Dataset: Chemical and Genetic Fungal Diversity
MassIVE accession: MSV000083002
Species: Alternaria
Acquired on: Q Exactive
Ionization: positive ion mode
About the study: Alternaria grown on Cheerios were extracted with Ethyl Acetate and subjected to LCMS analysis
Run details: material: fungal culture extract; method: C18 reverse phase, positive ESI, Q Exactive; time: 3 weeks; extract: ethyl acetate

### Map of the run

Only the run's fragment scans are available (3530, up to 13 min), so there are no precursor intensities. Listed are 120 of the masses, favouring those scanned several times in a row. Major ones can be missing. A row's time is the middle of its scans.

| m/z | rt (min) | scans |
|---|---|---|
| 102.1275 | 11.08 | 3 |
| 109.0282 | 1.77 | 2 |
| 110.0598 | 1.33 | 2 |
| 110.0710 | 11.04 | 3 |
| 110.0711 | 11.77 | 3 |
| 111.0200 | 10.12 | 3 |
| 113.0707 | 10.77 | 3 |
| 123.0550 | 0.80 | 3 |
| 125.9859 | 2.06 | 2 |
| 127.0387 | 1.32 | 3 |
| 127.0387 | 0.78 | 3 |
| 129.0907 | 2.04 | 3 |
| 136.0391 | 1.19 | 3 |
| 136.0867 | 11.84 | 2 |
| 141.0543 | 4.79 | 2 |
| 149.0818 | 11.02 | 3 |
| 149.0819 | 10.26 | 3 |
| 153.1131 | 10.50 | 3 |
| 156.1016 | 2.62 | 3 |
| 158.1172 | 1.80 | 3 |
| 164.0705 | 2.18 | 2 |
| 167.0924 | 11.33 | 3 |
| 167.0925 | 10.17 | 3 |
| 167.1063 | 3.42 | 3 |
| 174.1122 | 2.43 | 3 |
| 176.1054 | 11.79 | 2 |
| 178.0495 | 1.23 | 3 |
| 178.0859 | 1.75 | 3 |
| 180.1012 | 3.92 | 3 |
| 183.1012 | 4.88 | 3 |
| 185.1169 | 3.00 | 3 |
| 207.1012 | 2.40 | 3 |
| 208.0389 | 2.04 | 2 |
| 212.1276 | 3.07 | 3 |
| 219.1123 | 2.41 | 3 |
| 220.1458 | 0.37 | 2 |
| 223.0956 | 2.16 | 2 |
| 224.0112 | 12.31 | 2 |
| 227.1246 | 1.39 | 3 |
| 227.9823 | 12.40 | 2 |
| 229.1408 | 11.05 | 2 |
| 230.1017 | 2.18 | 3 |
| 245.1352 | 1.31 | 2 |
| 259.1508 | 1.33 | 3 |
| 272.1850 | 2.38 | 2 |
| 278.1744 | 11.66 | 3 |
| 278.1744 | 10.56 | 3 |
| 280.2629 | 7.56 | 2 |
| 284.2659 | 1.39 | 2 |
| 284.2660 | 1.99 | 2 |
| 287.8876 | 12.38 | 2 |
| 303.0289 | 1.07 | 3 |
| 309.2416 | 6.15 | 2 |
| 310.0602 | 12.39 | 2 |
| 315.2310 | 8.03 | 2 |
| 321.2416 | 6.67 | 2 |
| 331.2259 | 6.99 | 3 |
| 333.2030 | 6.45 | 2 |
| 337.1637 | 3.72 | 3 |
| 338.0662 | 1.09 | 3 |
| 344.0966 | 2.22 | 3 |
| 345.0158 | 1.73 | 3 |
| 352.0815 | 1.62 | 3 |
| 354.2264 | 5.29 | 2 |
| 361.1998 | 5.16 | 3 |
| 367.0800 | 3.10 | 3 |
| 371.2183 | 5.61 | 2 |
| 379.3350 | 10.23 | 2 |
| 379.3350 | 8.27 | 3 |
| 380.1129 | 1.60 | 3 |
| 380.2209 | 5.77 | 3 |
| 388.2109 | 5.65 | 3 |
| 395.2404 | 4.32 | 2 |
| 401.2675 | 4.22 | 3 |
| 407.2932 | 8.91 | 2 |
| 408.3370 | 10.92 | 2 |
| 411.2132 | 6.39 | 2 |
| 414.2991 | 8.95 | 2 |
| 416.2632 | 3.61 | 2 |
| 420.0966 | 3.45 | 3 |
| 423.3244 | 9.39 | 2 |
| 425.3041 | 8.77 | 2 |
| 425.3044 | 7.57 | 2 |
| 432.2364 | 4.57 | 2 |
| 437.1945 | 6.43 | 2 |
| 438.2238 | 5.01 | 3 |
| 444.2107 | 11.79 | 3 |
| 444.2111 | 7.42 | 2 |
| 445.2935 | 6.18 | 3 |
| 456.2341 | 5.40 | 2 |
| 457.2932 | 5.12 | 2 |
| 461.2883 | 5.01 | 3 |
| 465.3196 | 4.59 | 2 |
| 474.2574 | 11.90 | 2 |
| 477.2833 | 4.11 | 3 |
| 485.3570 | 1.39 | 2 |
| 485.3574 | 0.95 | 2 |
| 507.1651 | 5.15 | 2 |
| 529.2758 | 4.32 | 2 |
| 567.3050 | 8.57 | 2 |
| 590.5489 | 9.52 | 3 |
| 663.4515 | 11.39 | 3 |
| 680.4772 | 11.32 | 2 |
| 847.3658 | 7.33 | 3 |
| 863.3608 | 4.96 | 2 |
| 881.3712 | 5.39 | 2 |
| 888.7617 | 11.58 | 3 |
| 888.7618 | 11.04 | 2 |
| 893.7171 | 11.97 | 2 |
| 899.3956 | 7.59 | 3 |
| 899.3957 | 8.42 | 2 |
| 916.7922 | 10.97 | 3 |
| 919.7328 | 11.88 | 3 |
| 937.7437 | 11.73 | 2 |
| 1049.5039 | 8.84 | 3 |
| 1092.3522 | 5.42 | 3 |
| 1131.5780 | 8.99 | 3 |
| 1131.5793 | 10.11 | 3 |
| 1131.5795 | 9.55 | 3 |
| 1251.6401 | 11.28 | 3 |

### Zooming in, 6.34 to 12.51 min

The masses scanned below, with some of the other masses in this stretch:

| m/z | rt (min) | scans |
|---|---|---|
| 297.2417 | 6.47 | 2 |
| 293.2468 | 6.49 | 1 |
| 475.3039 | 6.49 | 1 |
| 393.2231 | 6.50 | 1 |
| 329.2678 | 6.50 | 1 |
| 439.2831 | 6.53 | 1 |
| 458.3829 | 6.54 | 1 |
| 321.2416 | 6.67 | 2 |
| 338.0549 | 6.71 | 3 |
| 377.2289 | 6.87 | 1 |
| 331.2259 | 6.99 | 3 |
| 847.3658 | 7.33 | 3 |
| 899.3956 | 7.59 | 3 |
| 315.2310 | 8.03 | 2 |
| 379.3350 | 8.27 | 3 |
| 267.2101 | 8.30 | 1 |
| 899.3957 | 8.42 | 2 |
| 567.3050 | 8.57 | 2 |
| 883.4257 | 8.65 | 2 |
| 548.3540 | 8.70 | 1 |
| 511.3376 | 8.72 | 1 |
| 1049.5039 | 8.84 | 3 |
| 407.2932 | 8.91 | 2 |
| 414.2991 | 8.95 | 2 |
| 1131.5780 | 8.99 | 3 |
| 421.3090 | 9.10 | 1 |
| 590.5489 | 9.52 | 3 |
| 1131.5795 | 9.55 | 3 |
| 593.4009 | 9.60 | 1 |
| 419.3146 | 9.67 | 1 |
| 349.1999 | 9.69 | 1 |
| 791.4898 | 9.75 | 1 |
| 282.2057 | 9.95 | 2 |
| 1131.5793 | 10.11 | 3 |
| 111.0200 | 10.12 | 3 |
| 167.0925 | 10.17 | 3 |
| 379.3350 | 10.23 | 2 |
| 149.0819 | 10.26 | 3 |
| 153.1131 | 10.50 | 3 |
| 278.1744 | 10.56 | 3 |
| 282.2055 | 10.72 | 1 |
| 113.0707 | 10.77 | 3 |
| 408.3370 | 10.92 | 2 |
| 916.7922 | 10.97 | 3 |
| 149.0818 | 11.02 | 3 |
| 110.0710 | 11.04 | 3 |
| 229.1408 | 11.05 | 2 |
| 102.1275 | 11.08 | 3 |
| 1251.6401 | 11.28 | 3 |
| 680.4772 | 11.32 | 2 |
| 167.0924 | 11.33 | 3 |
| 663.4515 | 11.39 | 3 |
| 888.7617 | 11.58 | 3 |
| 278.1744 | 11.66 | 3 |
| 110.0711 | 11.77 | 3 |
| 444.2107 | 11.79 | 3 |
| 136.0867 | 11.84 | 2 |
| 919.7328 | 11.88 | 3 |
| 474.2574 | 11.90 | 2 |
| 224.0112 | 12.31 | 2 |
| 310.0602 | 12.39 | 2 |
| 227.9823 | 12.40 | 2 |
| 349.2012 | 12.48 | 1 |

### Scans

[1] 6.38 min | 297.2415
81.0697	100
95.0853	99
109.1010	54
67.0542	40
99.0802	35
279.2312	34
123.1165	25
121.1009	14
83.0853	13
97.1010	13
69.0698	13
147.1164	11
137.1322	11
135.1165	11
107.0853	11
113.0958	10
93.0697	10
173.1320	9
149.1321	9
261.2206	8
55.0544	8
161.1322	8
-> Mass differences fit H2O to 279.2312. Peaks explained: 279.2312 C18H31O2+, 109.1010 C8H13+, 99.0802 C6H11O+, 95.0853 C7H11+, 81.0697 C6H9+, 67.0542 C5H7+. A weak lead: FA 18:1;O2, C18H34O4, [M+H-H2O]+.

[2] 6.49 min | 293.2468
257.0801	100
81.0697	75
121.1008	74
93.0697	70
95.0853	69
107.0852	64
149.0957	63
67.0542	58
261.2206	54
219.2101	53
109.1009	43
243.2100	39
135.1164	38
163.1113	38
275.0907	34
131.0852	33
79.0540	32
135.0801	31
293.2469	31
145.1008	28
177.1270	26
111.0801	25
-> Mass differences fit CH4O to 261.2206. Fragment formulas: 121.1008 C9H13+, 81.0697 C6H9+. Composition C19H33O2+; not identified further.

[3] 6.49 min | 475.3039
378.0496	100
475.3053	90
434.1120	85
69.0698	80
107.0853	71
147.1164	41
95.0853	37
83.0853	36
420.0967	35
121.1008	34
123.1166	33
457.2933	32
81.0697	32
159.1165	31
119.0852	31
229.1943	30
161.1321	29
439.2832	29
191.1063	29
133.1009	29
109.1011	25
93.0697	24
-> Mass differences fit H2O to 457.2933, 2 H2O to 439.2832. Fragments: 147.1164 C11H15+, 121.1008 C9H13+, 107.0853 C8H11+, 95.0853 C7H11+, 83.0853 C6H11+, 69.0698 C5H9+. Composition C28H43O6+; not identified further.

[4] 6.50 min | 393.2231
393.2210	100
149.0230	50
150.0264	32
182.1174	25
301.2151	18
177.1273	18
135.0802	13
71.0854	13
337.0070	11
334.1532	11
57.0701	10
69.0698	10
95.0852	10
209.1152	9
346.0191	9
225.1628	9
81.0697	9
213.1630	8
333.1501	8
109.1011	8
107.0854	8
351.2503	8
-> Fragments with one fitting formula: 135.0802 C9H11O+, 95.0852 C7H11+, 71.0854 C5H11+, 69.0698 C5H9+, 57.0701 C4H9+.

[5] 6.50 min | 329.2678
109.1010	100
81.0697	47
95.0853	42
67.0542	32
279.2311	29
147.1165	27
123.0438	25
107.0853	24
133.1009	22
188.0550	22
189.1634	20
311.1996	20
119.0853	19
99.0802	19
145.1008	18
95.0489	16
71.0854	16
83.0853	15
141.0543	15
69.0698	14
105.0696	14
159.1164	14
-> A weak lead: FA 19:1;O2, C19H36O4, [M+H]+.

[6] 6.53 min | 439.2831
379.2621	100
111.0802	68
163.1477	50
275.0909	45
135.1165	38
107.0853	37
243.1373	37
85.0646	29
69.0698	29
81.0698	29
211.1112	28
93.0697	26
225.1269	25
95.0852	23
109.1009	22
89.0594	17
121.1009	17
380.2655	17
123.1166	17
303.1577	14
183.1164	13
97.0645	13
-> Mass differences fit C2H4O2 to 379.2621. Candidate ion formulas, none certain: C28H39O4+ 0.82. If C28H39O4+: fragment formulas: 379.2621 C26H35O2+, 243.1373 C16H19O2+, 163.1477 C12H19+, 135.1165 C10H15+, 111.0802 C7H11O+, 107.0853 C8H11+.

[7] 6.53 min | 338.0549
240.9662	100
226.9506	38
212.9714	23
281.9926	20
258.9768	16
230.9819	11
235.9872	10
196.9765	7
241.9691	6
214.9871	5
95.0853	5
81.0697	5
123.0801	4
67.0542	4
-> Likely inorganic or metal-containing ion.

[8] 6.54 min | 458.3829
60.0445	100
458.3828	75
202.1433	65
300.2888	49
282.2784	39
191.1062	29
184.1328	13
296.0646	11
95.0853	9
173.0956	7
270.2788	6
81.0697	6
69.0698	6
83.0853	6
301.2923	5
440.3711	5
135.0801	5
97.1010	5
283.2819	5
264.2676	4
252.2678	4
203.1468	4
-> Assigned product ions: 300.2888 C18H38NO2+, 202.1433 C10H20NO3+, 60.0445 C2H6NO+. A weak lead: Cer 26:0;O5, C26H53NO6, [M+H-H2O]+.

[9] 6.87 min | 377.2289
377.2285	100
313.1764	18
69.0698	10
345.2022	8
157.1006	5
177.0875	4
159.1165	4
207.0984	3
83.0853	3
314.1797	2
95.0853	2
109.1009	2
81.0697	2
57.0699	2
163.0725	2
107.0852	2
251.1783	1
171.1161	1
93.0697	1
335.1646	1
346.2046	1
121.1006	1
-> Mass differences fit CH4O to 345.2022. Assigned product ions: 345.2022 C19H30NaO4+, 69.0698 C5H9+. Ion formula probably C20H34NaO5+.

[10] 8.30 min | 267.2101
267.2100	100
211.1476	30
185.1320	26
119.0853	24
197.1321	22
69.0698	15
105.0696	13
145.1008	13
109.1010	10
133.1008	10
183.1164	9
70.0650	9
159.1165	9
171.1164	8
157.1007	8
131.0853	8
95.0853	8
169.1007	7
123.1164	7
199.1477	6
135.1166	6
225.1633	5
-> Mass differences fit C3H6 to 225.1633, C4H8 to 211.1476, C5H8 to 199.1477. Fragments with one fitting formula: 145.1008 C11H13+, 119.0853 C9H11+, 109.1010 C8H13+, 105.0696 C8H9+, 69.0698 C5H9+.

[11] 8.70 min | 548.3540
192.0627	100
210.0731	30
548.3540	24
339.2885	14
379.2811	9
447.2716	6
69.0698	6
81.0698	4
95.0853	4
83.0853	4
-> Assigned ions: 339.2885 C21H39O3+, 210.0731 C8H13NNaO4+, 192.0627 C8H11NNaO3+. Likely formula C29H51NO7 ([M+Na]+, ion C29H51NNaO7+).

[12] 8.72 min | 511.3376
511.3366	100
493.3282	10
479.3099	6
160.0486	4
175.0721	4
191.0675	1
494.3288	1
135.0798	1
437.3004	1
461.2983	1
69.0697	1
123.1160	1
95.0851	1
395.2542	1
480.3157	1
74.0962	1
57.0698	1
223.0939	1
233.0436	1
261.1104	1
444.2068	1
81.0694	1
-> Fragment formulas: 493.3282 C30H46NaO4+, 191.0675 C9H12NaO3+, 175.0721 C9H12NaO2+. Likely formula C30H48O5 ([M+Na]+, ion C30H48NaO5+).

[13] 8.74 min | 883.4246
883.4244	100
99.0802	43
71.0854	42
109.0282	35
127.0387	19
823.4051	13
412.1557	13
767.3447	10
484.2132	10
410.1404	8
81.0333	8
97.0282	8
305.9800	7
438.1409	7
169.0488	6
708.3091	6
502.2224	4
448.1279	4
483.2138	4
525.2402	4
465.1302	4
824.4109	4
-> Fragment formulas: 127.0387 C6H7O3+, 109.0282 C6H5O2+, 99.0802 C6H11O+, 71.0854 C5H11+. Likely formula C42H68O18 ([M+Na]+, ion C42H68NaO18+).

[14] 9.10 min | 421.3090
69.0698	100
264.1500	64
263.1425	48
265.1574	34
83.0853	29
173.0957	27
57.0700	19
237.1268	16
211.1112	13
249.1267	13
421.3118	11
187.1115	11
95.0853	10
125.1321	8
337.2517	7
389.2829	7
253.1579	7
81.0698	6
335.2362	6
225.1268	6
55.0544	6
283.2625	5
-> Assigned ions: 265.1574 C19H21O+, 263.1425 C19H19O+, 83.0853 C6H11+, 69.0698 C5H9+. Ion formula probably C29H41O2+.

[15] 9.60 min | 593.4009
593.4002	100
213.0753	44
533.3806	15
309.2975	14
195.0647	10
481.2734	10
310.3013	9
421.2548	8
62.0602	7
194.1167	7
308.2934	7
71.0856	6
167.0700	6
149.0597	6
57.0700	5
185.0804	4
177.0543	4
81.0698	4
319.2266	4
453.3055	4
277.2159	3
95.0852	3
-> Likely formula C32H58O8 ([M+Na]+, ion C32H58NaO8+).
Ranked candidates for C32H58O8 [M+Na]+: 0.27 tris(2-ethylhexyl) 2-acetyloxypropane-1,2,3-tricarboxylate, CCCCC(CC)COC(=O)CC(CC(=O)OCC(CC)CCCC)(OC(C)=O)C(=O)OCC(CC)CCCC | 0.10 CC(=O)OC(CC(=O)OCCCCCC(C)C)(CC(=O)OCCCCCC(C)C)C(=O)OCCCCCC(C)C | 0.63 other

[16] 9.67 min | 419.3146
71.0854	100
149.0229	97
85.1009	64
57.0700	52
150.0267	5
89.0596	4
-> Assigned ions: 149.0229 C8H5O3+, 85.1009 C6H13+, 71.0854 C5H11+, 57.0700 C4H9+. Composition C26H43O4+; not identified further.

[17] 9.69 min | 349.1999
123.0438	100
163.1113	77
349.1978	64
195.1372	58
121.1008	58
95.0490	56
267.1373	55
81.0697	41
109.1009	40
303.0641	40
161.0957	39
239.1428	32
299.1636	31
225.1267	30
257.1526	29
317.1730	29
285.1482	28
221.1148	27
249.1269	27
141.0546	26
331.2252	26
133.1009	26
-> Mass differences fit CH4O to 317.1730. Candidate ion formulas, none certain: C20H29O5+ 0.77. If C20H29O5+: fragments: 267.1373 C18H19O2+, 195.1372 C12H19O2+, 163.1113 C11H15O+, 123.0438 C7H7O2+, 121.1008 C9H13+, 95.0490 C6H7O+.

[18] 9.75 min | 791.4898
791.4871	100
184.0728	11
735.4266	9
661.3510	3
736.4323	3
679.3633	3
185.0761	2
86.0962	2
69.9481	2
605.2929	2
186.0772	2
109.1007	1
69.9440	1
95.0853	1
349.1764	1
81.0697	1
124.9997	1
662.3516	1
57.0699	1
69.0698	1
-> Mass differences fit C4H8 to 735.4266. Fragments with one fitting formula: 109.1007 C8H13+, 95.0853 C7H11+, 86.0962 C5H12N+, 81.0697 C6H9+.

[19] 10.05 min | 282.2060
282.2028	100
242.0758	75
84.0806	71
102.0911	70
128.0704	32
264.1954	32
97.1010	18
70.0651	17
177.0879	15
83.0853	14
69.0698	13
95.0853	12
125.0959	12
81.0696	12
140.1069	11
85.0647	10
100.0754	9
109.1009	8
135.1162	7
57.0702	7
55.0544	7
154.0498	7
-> Mass differences fit H2O to 264.1954. Fragments with one fitting formula: 128.0704 C6H10NO2+, 102.0911 C5H12NO+, 97.1010 C7H13+, 84.0806 C5H10N+, 70.0651 C4H8N+. Often a marker: 84.0806 (lysine or pipecolate immonium), 70.0651 (proline immonium); isomers are possible.

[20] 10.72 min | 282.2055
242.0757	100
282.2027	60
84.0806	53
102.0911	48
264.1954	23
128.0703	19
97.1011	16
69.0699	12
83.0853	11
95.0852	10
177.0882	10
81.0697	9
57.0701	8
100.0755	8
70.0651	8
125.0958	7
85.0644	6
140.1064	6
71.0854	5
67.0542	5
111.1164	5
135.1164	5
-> Mass differences fit H2O to 264.1954. Fragments with one fitting formula: 128.0703 C6H10NO2+, 102.0911 C5H12NO+, 97.1011 C7H13+, 84.0806 C5H10N+, 69.0699 C5H9+. Often a marker: 84.0806 (lysine or pipecolate immonium); isomers are possible.

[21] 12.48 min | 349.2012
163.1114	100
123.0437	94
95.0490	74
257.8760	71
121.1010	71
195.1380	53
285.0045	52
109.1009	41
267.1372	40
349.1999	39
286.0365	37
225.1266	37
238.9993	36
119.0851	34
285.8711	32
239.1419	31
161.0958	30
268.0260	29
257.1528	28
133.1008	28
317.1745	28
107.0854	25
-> Mass differences fit CH4O to 317.1745. Assigned product ions: 195.1380 C12H19O2+, 163.1114 C11H15O+, 123.0437 C7H7O2+, 121.1010 C9H13+, 109.1009 C8H13+, 95.0490 C6H7O+. Likely formula C20H28O5 ([M+H]+, ion C20H29O5+).

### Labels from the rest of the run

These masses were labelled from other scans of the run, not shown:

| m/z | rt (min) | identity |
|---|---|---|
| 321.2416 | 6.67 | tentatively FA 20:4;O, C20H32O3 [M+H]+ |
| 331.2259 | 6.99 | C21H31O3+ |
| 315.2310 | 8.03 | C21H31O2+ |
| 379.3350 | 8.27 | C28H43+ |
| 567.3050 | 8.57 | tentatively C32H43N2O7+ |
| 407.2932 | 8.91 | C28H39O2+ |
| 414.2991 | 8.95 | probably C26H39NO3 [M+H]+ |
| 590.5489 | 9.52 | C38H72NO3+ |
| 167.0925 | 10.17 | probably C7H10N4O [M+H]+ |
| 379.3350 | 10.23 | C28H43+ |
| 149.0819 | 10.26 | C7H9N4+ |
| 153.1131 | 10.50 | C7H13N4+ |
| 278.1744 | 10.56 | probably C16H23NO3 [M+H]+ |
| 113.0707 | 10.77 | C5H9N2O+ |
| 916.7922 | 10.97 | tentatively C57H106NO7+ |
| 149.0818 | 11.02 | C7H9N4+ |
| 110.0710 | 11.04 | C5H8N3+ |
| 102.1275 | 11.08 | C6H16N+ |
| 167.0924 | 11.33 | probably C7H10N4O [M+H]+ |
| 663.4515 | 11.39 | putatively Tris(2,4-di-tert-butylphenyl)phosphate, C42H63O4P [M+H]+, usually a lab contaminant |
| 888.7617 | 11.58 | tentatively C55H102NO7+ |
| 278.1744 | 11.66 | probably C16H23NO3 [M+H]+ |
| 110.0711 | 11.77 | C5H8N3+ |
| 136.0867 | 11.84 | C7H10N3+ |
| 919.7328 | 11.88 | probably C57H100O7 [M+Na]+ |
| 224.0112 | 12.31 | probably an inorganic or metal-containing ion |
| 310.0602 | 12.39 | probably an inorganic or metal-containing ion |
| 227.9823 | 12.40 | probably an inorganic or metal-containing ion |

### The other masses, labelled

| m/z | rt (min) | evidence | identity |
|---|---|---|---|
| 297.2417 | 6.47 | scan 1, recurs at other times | tentatively FA 18:1;O2, C18H34O4 [M+H-H2O]+ (perhaps background, or a peak's tail) |
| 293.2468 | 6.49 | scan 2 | C19H33O2+ |
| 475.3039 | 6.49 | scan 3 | C28H43O6+ |
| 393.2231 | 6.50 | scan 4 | not assigned |
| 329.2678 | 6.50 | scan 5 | tentatively FA 19:1;O2, C19H36O4 [M+H]+ |
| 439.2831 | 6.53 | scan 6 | not assigned |
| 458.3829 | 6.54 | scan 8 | tentatively Cer 26:0;O5, C26H53NO6 [M+H-H2O]+ |
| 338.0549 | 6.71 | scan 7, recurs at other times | probably an inorganic or metal-containing ion (perhaps background, or a peak's tail) |
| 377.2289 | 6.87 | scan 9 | tentatively C20H34NaO5+ |
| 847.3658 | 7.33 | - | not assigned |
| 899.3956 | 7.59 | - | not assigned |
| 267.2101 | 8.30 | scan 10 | not assigned |
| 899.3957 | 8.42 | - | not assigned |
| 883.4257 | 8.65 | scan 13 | probably C42H68O18 [M+Na]+ |
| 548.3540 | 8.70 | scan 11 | probably C29H51NO7 [M+Na]+ |
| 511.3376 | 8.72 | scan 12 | probably C30H48O5 [M+Na]+ |
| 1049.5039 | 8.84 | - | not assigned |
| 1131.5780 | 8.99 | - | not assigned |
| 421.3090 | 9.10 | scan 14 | tentatively C29H41O2+ |
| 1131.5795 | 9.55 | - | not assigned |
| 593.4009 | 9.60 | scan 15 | probably C32H58O8 [M+Na]+ |
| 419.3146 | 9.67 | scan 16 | C26H43O4+ |
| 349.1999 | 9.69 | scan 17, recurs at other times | not assigned (perhaps background, or a peak's tail) |
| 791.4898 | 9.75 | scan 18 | not assigned |
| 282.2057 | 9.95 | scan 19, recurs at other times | not assigned (perhaps background, or a peak's tail) |
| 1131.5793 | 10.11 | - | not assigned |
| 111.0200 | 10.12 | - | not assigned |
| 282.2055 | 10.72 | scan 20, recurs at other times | not assigned (perhaps background, or a peak's tail) |
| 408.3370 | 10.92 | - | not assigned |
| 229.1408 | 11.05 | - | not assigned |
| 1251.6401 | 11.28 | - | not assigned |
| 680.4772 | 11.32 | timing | probably [M+NH4]+ of the molecule that gives 663.4515 (putatively Tris(2,4-di-tert-butylphenyl)phosphate), usually a lab contaminant |
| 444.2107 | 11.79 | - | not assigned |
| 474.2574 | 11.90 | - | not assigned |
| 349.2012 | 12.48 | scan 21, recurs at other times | probably C20H28O5 [M+H]+ (perhaps background, or a peak's tail) |

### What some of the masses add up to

- At 11.39 min, 2 masses probably come from one molecule, putatively Tris(2,4-di-tert-butylphenyl)phosphate (C42H63O4P), usually a lab contaminant: 663.4515 [M+H]+ and 680.4772 [M+NH4]+.